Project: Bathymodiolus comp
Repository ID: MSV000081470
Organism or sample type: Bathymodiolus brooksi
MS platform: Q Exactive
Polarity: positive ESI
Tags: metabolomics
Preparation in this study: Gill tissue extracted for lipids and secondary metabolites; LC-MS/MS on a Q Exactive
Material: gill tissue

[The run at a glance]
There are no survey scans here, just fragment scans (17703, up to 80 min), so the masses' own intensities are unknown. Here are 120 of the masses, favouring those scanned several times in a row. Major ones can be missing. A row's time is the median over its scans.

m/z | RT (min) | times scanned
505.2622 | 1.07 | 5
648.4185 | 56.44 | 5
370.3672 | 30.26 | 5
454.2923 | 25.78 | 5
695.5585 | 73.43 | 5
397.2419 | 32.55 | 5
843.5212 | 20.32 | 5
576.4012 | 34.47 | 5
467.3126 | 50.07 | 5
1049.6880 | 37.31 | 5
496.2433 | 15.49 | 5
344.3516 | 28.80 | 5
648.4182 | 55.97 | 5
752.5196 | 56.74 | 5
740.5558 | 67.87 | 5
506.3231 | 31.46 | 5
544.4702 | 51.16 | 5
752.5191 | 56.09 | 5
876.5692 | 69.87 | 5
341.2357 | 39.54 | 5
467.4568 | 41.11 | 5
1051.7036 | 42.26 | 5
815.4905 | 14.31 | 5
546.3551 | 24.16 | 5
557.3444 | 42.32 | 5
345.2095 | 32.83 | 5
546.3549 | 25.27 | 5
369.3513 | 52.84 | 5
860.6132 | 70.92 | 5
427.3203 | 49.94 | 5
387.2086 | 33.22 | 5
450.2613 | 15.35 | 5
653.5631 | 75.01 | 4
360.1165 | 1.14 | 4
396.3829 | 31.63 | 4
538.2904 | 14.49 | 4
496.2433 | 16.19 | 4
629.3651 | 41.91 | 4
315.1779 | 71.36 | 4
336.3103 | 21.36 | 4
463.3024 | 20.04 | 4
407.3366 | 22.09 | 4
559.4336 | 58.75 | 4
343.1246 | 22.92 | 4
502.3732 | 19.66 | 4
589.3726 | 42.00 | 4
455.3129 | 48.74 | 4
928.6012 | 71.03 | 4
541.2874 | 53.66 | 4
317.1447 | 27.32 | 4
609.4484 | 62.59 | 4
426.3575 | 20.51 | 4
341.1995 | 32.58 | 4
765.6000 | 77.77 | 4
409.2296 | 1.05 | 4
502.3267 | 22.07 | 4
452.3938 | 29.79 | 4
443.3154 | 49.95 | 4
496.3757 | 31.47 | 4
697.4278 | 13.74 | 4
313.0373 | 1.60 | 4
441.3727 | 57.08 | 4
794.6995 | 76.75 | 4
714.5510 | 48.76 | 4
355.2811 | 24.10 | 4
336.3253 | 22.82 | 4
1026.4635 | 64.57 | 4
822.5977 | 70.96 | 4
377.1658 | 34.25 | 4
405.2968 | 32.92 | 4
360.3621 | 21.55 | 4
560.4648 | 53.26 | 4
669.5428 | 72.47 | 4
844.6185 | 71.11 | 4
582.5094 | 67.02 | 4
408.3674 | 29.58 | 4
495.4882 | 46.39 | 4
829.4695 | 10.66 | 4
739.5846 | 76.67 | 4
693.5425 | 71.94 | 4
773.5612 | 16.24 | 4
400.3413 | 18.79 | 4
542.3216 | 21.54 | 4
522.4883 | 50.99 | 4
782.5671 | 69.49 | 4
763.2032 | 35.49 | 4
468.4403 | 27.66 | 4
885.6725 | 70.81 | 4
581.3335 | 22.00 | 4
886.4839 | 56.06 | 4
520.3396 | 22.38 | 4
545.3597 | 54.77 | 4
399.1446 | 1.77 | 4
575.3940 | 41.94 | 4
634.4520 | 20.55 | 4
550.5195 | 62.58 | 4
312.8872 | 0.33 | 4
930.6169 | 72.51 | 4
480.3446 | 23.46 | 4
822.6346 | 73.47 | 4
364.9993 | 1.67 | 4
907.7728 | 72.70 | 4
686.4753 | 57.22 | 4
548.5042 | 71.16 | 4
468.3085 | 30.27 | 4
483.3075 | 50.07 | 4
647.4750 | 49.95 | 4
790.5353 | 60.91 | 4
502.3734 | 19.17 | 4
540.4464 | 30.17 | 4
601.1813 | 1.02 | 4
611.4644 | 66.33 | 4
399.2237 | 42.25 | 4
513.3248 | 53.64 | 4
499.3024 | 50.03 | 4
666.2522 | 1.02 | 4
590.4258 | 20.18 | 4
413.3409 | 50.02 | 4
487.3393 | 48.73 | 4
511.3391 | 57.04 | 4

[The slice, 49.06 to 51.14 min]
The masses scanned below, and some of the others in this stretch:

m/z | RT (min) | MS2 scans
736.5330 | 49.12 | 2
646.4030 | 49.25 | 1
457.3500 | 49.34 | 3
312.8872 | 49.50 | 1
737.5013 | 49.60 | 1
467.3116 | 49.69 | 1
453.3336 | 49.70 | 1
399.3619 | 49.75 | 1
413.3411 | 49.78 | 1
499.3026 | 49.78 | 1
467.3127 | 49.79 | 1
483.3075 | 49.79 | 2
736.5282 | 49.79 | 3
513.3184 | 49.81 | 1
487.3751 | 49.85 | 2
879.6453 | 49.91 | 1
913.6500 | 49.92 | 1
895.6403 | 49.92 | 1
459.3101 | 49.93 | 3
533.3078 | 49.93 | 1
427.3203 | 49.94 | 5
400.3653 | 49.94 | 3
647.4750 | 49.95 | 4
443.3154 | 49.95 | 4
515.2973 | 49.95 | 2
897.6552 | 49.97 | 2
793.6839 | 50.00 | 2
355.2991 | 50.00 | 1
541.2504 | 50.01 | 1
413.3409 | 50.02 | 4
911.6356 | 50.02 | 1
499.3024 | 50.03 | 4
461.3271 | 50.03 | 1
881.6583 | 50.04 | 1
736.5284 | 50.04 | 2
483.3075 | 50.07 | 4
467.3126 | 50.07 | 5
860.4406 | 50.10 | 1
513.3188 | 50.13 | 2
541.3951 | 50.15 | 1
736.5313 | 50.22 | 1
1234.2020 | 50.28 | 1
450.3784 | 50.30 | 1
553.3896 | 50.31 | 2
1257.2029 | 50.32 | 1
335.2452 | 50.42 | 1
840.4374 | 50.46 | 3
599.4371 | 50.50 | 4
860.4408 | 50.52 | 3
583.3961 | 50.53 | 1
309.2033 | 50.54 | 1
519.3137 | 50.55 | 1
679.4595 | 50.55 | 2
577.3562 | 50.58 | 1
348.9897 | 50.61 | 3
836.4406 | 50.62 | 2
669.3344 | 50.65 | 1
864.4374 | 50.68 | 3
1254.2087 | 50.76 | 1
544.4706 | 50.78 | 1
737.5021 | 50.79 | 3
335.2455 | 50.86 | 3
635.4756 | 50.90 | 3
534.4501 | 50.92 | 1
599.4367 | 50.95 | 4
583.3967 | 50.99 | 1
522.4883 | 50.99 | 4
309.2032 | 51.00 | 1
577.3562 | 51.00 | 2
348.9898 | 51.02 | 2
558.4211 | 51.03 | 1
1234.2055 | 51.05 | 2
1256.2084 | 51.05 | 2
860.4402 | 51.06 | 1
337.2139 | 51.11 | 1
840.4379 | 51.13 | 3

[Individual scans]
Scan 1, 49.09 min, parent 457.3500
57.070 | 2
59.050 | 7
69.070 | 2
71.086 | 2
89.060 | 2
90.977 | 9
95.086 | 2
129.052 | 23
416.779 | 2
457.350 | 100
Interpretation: Fragments with one fitting formula: 95.086 C7H11+, 89.060 C4H9O2+, 71.086 C5H11+, 69.070 C5H9+, 57.070 C4H9+. No confident formula. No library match.

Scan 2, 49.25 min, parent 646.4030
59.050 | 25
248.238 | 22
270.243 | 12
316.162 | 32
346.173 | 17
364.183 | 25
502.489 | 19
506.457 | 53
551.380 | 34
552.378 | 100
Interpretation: Fragments with one fitting formula: 59.050 C3H7O+. No confident formula. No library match.

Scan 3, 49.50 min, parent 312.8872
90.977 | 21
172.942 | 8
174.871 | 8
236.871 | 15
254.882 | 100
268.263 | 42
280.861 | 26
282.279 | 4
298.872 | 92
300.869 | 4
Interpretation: Likely inorganic or metal-containing ion.

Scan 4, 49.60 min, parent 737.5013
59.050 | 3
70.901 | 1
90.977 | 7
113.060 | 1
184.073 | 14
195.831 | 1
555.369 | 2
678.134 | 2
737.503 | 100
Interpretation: Fragments with one fitting formula: 113.060 C6H9O2+, 59.050 C3H7O+. No confident formula. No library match.

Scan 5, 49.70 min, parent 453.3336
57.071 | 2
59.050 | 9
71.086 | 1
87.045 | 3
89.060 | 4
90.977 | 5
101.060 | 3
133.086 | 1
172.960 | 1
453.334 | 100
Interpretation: Fragments with one fitting formula: 133.086 C6H13O3+, 101.060 C5H9O2+, 89.060 C4H9O2+, 87.045 C4H7O2+, 71.086 C5H11+, 57.071 C4H9+. Often a marker: 89.060 (polyethylene glycol unit); isomers are possible. No confident formula. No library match.

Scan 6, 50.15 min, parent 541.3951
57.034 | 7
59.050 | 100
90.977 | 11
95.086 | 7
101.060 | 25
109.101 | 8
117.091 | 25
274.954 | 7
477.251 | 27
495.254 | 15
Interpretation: [M+H]+ of C27H56O10; probably PPG (9), CC(O)COC(C)COC(C)COC(C)COC(C)COC(C)COC(C)COC(C)COC(C)CO or a near isomer. Class: Organooxygen compounds.
Ranked candidates for C27H56O10 [M+H]+: 26% PPG (9), CC(O)COC(C)COC(C)COC(C)COC(C)COC(C)COC(C)COC(C)COC(C)CO; 74% none of these
Annotated peaks: m/z 57.034 C3H5O+; m/z 59.050 C3H7O+; m/z 95.086 C7H11+; m/z 101.060 C5H9O2+; m/z 109.101 C8H13+; m/z 117.091 C6H13O2+

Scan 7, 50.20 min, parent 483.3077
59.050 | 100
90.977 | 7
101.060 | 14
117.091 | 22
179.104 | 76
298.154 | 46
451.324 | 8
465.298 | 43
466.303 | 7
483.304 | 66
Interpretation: Mass differences fit H2O to 465.298. Fragments with one fitting formula: 117.091 C6H13O2+, 101.060 C5H9O2+. No confident formula. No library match.

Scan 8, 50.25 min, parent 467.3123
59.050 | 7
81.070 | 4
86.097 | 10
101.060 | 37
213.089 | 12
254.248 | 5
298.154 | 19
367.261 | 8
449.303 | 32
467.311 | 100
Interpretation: Mass differences fit H2O to 449.303. Fragments with one fitting formula: 101.060 C5H9O2+, 86.097 C5H12N+, 81.070 C6H9+. Often a marker: 86.097 (leucine or isoleucine immonium); isomers are possible. Tentative formulas, best first: C25H43N2O6+, score 0.20. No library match.

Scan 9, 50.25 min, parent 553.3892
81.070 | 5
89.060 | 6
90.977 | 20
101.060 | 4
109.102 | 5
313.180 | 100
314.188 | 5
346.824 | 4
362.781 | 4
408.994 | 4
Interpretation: Fragments with one fitting formula: 89.060 C4H9O2+, 81.070 C6H9+. Tentative formulas, best first: C35H53O5+, score 0.43. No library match.

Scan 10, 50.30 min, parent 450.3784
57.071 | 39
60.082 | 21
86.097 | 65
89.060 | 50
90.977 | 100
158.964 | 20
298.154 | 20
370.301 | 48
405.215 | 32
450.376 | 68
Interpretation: Fragments with one fitting formula: 89.060 C4H9O2+, 86.097 C5H12N+. Often a marker: 89.060 (polyethylene glycol unit), 86.097 (leucine or isoleucine immonium); isomers are possible. No confident formula. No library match.

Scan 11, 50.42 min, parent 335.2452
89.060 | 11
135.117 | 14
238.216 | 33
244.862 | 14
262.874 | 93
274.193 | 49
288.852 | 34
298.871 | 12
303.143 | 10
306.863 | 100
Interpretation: Fragments with one fitting formula: 135.117 C10H15+, 89.060 C4H9O2+. No confident formula. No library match.

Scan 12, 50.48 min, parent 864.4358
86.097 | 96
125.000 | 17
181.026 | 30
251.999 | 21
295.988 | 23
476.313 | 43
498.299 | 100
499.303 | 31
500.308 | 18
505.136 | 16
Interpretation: Fragments with one fitting formula: 86.097 C5H12N+. No confident formula. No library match.

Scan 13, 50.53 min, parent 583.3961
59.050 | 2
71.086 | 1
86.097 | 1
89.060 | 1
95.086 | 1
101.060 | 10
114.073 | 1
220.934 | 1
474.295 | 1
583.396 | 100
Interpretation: Fragments with one fitting formula: 101.060 C5H9O2+, 95.086 C7H11+, 89.060 C4H9O2+, 86.097 C5H12N+, 59.050 C3H7O+. Tentative formulas, best first: C31H55N2O8+, score 0.11. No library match.

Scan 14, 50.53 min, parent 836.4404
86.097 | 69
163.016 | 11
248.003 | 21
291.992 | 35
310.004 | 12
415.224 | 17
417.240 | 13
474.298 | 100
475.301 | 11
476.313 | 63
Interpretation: Fragments with one fitting formula: 86.097 C5H12N+. No confident formula. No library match.

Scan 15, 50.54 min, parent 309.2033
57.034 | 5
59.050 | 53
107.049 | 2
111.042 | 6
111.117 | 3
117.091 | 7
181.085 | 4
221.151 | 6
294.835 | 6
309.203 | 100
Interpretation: Tentatively 2,2,4-Trimethyl-1,3-pentadienol diisobutyrate, CC(C)C(=O)OCC(C)(C)C(OC(=O)C(C)C)C(C)C or a related isomer (C16H30O4, [M+Na]+).
Ranked candidates for C16H30O4 [M+Na]+: 30% 2,2,4-Trimethyl-1,3-pentadienol diisobutyrate, CC(C)C(=O)OCC(C)(C)C(OC(=O)C(C)C)C(C)C; 70% none of these
Annotated peaks: m/z 57.034 C3H5O+; m/z 59.050 C3H7O+; m/z 111.042 C4H8NaO2+ (C12H22O2 lost); m/z 111.117 C8H15+ (C8H15NaO4 lost); m/z 117.091 C6H13O2+ (C10H17NaO2 lost); m/z 221.151 C12H22NaO2+ (C4H8O2 lost); m/z 309.203 C16H30NaO4+ precursor

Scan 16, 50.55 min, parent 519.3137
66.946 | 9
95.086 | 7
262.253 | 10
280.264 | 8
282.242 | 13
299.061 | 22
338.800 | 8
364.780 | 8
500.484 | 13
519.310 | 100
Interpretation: Likely siloxane background ion. A better scan would help confirm this.

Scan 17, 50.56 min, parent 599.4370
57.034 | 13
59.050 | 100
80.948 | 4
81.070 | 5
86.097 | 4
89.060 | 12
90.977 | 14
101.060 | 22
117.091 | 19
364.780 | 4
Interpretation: Tentatively CC(O)COC(C)COC(C)COC(C)COC(C)COCC(C)OCC(C)OCC(C)OCC(C)OCC(C)O or a related isomer (C30H62O11, [M+H]+).
Annotated peaks: m/z 57.034 C3H5O+; m/z 59.050 C3H7O+; m/z 81.070 C6H9+; m/z 89.060 C4H9O2+; m/z 101.060 C5H9O2+; m/z 117.091 C6H13O2+

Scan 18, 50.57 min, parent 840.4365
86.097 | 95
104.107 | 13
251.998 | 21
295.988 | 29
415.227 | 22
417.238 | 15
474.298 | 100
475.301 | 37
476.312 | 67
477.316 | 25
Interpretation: Fragments with one fitting formula: 104.107 C5H14NO+, 86.097 C5H12N+. No confident formula. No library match.

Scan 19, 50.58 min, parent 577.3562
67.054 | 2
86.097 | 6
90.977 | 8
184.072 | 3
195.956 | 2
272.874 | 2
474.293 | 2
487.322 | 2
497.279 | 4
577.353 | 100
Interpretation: Fragments with one fitting formula: 86.097 C5H12N+, 67.054 C5H7+. No confident formula. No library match.

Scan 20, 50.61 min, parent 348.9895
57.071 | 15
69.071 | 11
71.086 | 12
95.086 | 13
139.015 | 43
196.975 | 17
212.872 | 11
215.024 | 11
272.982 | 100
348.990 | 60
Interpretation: [M+Na]+ of C9H18Cl3O4P; probably Tris(1-chloro-2-propyl)phosphate, CC(CCl)OP(=O)(OC(C)CCl)OC(C)CCl or a near isomer. Class: Organic phosphoric acids and derivatives.
Ranked candidates for C9H18Cl3O4P [M+Na]+: 30% Tris(1-chloro-2-propyl)phosphate, CC(CCl)OP(=O)(OC(C)CCl)OC(C)CCl; 5% Tris(3-chloropropyl) phosphate, O=P(OCCCCl)(OCCCCl)OCCCCl; 4% bis(1-chloropropan-2-yl) 2-chloropropyl phosphate, CC(Cl)COP(=O)(OC(C)CCl)OC(C)CCl; 3% Tris(2-chloropropyl) phosphate, CC(Cl)COP(=O)(OCC(C)Cl)OCC(C)Cl; 58% none of these
Annotated peaks: m/z 57.071 C4H9+; m/z 69.071 C5H9+; m/z 71.086 C5H11+; m/z 95.086 C7H11+; m/z 272.982 C6H13Cl2NaO4P+ (C3H5Cl lost); m/z 348.990 C9H18Cl3NaO4P+ precursor

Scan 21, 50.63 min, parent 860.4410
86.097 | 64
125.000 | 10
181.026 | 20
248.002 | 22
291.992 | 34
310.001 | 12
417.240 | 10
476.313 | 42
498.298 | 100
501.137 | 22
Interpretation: Fragments with one fitting formula: 86.097 C5H12N+. No confident formula. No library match.

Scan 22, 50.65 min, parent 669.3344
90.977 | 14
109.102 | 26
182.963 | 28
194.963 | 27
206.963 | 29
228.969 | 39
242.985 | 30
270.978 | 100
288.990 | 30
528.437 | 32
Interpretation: Fragments with one fitting formula: 109.102 C8H13+. No confident formula. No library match.

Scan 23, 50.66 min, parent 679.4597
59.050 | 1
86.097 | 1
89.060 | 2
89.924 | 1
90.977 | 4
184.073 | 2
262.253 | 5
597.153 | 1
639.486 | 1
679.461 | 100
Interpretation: Fragments with one fitting formula: 89.060 C4H9O2+, 86.097 C5H12N+. Often a marker: 89.060 (polyethylene glycol unit); isomers are possible. No confident formula. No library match.

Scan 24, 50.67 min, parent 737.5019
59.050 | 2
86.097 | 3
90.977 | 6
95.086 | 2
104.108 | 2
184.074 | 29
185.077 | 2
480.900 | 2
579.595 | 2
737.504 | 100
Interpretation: Fragments with one fitting formula: 104.108 C5H14NO+, 95.086 C7H11+, 86.097 C5H12N+. No confident formula. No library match.

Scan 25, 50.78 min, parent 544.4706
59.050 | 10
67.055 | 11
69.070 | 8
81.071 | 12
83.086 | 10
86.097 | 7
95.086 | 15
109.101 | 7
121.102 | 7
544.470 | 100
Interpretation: A weak lead: Cer 33:2;O2, C33H63NO3, [M+Na]+.
Annotated peaks: m/z 59.050 C3H7O+; m/z 67.055 C5H7+; m/z 69.070 C5H9+; m/z 81.071 C6H9+; m/z 83.086 C6H11+; m/z 86.097 C5H12N+; m/z 95.086 C7H11+; m/z 109.101 C8H13+; m/z 121.102 C9H13+; m/z 544.470 C33H63NNaO3+ precursor

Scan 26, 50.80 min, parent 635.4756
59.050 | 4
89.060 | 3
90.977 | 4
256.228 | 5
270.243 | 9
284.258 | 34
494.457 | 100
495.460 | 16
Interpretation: Likely the lipid PE-Cer 31:1;O3 (C33H67N2O7P, [M+H]+).
Annotated peaks: m/z 256.228 C15H30NO2+; m/z 270.243 C16H32NO2+; m/z 284.258 C17H34NO2+; m/z 494.457 C31H60NO3+ (C2H8NO4P lost)

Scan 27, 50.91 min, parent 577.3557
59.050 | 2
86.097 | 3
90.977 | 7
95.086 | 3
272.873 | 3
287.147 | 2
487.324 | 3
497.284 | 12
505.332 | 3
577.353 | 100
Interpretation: Fragments with one fitting formula: 95.086 C7H11+, 86.097 C5H12N+, 59.050 C3H7O+. Often a marker: 86.097 (leucine or isoleucine immonium); isomers are possible. No confident formula. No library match.

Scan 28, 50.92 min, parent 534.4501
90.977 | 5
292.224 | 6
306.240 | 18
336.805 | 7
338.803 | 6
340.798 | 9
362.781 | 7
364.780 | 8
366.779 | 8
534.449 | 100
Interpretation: No confident formula. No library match.

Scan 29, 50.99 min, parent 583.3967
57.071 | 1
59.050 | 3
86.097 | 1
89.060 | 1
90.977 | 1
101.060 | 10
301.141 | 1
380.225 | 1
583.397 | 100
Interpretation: Fragments with one fitting formula: 101.060 C5H9O2+, 89.060 C4H9O2+, 86.097 C5H12N+, 59.050 C3H7O+, 57.071 C4H9+. No confident formula. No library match.

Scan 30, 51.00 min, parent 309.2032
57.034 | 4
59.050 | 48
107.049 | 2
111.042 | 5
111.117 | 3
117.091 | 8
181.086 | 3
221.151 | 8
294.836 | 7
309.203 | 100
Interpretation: Tentatively 2,2,4-Trimethyl-1,3-pentadienol diisobutyrate, CC(C)C(=O)OCC(C)(C)C(OC(=O)C(C)C)C(C)C or a related isomer (C16H30O4, [M+Na]+).
Ranked candidates for C16H30O4 [M+Na]+: 30% 2,2,4-Trimethyl-1,3-pentadienol diisobutyrate, CC(C)C(=O)OCC(C)(C)C(OC(=O)C(C)C)C(C)C; 70% none of these
Annotated peaks: m/z 57.034 C3H5O+; m/z 59.050 C3H7O+; m/z 107.049 C7H7O+; m/z 111.042 C4H8NaO2+ (C12H22O2 lost); m/z 111.117 C8H15+ (C8H15NaO4 lost); m/z 117.091 C6H13O2+ (C10H17NaO2 lost); m/z 221.151 C12H22NaO2+ (C4H8O2 lost); m/z 309.203 C16H30NaO4+ precursor

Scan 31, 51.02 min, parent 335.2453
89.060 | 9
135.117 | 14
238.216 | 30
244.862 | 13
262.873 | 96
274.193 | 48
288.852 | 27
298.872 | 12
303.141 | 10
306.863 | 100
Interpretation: Fragments with one fitting formula: 135.117 C10H15+, 89.060 C4H9O2+. No confident formula. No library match.

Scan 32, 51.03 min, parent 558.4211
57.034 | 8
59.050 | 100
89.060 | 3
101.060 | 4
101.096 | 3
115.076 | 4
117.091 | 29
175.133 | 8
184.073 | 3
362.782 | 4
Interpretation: [M+NH4]+ of C27H56O10; best candidate, uncertain: PPG (9), CC(O)COC(C)COC(C)COC(C)COC(C)COC(C)COC(C)COC(C)COC(C)CO. Class: Organooxygen compounds.
Ranked candidates for C27H56O10 [M+NH4]+: 57% PPG (9), CC(O)COC(C)COC(C)COC(C)COC(C)COC(C)COC(C)COC(C)COC(C)CO; 43% none of these
Annotated peaks: m/z 57.034 C3H5O+; m/z 59.050 C3H7O+; m/z 117.091 C6H13O2+; m/z 175.133 C9H19O3+

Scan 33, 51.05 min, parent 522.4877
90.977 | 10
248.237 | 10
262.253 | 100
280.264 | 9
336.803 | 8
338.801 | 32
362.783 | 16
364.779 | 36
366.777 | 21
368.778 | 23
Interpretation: A weak lead: Cer 33:2;O2, C33H63NO3, [M+H]+. Some main peaks are unassigned, so the spectrum may be mixed.

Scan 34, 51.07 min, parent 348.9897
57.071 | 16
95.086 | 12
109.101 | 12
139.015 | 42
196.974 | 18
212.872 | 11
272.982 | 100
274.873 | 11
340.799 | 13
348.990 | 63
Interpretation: [M+Na]+ of C9H18Cl3O4P; probably Tris(1-chloro-2-propyl)phosphate, CC(CCl)OP(=O)(OC(C)CCl)OC(C)CCl or a near isomer. Class: Organic phosphoric acids and derivatives.
Ranked candidates for C9H18Cl3O4P [M+Na]+: 30% Tris(1-chloro-2-propyl)phosphate, CC(CCl)OP(=O)(OC(C)CCl)OC(C)CCl; 5% Tris(3-chloropropyl) phosphate, O=P(OCCCCl)(OCCCCl)OCCCCl; 4% bis(1-chloropropan-2-yl) 2-chloropropyl phosphate, CC(Cl)COP(=O)(OC(C)CCl)OC(C)CCl; 3% Tris(2-chloropropyl) phosphate, CC(Cl)COP(=O)(OCC(C)Cl)OCC(C)Cl; 58% none of these
Annotated peaks: m/z 57.071 C4H9+; m/z 95.086 C7H11+; m/z 109.101 C8H13+; m/z 196.974 C3H8ClNaO4P+ (C6H10Cl2 lost); m/z 272.982 C6H13Cl2NaO4P+ (C3H5Cl lost); m/z 348.990 C9H18Cl3NaO4P+ precursor

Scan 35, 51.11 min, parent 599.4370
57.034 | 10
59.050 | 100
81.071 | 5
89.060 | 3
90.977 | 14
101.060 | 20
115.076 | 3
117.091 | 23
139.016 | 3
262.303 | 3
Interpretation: Tentatively CC(O)COC(C)COC(C)COC(C)COC(C)COCC(C)OCC(C)OCC(C)OCC(C)OCC(C)O or a related isomer (C30H62O11, [M+H]+).
Annotated peaks: m/z 57.034 C3H5O+; m/z 59.050 C3H7O+; m/z 81.071 C6H9+; m/z 101.060 C5H9O2+; m/z 117.091 C6H13O2+

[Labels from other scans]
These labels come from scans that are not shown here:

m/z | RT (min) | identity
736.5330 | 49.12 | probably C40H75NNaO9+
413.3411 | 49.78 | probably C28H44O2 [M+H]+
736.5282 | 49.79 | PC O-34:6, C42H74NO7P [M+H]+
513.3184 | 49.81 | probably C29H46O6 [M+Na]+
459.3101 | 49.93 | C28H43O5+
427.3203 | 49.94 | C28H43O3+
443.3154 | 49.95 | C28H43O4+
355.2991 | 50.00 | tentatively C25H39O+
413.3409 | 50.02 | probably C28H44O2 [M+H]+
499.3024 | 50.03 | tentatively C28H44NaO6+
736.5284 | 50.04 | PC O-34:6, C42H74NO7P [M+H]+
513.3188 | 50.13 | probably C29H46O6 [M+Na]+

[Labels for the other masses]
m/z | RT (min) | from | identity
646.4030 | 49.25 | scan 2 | no label
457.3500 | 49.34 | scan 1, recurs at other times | no label (perhaps background, or a peak's tail)
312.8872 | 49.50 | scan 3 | probably an inorganic or metal-containing ion
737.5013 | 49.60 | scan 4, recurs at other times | no label (perhaps background, or a peak's tail)
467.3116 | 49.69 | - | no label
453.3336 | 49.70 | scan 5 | no label
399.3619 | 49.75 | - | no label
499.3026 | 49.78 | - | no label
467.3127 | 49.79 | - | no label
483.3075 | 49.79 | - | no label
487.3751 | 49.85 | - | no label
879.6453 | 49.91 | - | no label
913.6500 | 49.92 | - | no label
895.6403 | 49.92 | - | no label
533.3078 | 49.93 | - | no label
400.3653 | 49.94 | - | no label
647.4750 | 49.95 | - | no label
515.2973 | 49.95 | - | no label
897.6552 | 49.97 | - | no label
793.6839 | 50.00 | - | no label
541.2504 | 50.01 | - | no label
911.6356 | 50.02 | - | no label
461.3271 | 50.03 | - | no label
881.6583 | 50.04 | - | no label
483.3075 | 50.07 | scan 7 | no label
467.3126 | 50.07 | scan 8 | no label
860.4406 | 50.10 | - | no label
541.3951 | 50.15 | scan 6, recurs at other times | likely PPG (9) or an isomer, C27H56O10 [M+H]+, usually a lab contaminant (perhaps background, or a peak's tail)
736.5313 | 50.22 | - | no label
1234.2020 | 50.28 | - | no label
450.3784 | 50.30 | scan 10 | no label
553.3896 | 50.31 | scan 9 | no label
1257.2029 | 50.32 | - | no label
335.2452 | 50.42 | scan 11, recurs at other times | no label (perhaps background, or a peak's tail)
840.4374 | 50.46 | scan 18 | no label
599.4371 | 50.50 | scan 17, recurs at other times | tentatively CC(O)COC(C)COC(C)COC(C)COC(C)COCC(C)OCC(C)OCC(C)OCC(C)OCC(C)O or an isomer, C30H62O11 [M+H]+, usually a lab contaminant (perhaps background, or a peak's tail)
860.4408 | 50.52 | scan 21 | no label
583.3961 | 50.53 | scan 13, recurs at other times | no label (perhaps background, or a peak's tail)
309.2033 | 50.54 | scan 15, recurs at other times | tentatively 2,2,4-Trimethyl-1,3-pentadienol diisobutyrate or an isomer, C16H30O4 [M+Na]+, usually a lab contaminant (perhaps background, or a peak's tail)
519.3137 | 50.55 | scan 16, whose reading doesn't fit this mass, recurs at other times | no label (perhaps background, or a peak's tail)
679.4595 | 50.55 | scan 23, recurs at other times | no label (perhaps background, or a peak's tail)
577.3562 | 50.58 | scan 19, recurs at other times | no label (perhaps background, or a peak's tail)
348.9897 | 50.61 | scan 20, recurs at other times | likely Tris(1-chloro-2-propyl)phosphate or an isomer, C9H18Cl3O4P [M+Na]+, usually a lab contaminant (perhaps background, or a peak's tail)
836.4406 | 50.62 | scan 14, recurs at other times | no label (perhaps background, or a peak's tail)
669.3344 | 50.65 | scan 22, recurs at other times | no label (perhaps background, or a peak's tail)
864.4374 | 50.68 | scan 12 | no label
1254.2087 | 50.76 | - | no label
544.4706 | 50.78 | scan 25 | tentatively Cer 33:2;O2, C33H63NO3 [M+Na]+
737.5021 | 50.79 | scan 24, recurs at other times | no label (perhaps background, or a peak's tail)
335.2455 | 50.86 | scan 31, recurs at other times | no label (perhaps background, or a peak's tail)
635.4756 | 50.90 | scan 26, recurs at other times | likely PE-Cer 31:1;O3, C33H67N2O7P [M+H]+ (perhaps background, or a peak's tail)
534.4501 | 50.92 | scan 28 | no label
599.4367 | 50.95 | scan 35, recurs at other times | tentatively CC(O)COC(C)COC(C)COC(C)COC(C)COCC(C)OCC(C)OCC(C)OCC(C)OCC(C)O or an isomer, C30H62O11 [M+H]+, usually a lab contaminant (perhaps background, or a peak's tail)
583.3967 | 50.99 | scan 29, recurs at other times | no label (perhaps background, or a peak's tail)
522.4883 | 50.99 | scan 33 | tentatively Cer 33:2;O2, C33H63NO3 [M+H]+ (the spectrum may be mixed)
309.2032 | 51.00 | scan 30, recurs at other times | tentatively 2,2,4-Trimethyl-1,3-pentadienol diisobutyrate or an isomer, C16H30O4 [M+Na]+, usually a lab contaminant (perhaps background, or a peak's tail)
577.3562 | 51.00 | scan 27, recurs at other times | no label (perhaps background, or a peak's tail)
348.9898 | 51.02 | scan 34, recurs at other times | likely Tris(1-chloro-2-propyl)phosphate or an isomer, C9H18Cl3O4P [M+Na]+, usually a lab contaminant (perhaps background, or a peak's tail)
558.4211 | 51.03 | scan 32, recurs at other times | tentatively PPG (9), C27H56O10 [M+NH4]+, usually a lab contaminant (perhaps background, or a peak's tail)
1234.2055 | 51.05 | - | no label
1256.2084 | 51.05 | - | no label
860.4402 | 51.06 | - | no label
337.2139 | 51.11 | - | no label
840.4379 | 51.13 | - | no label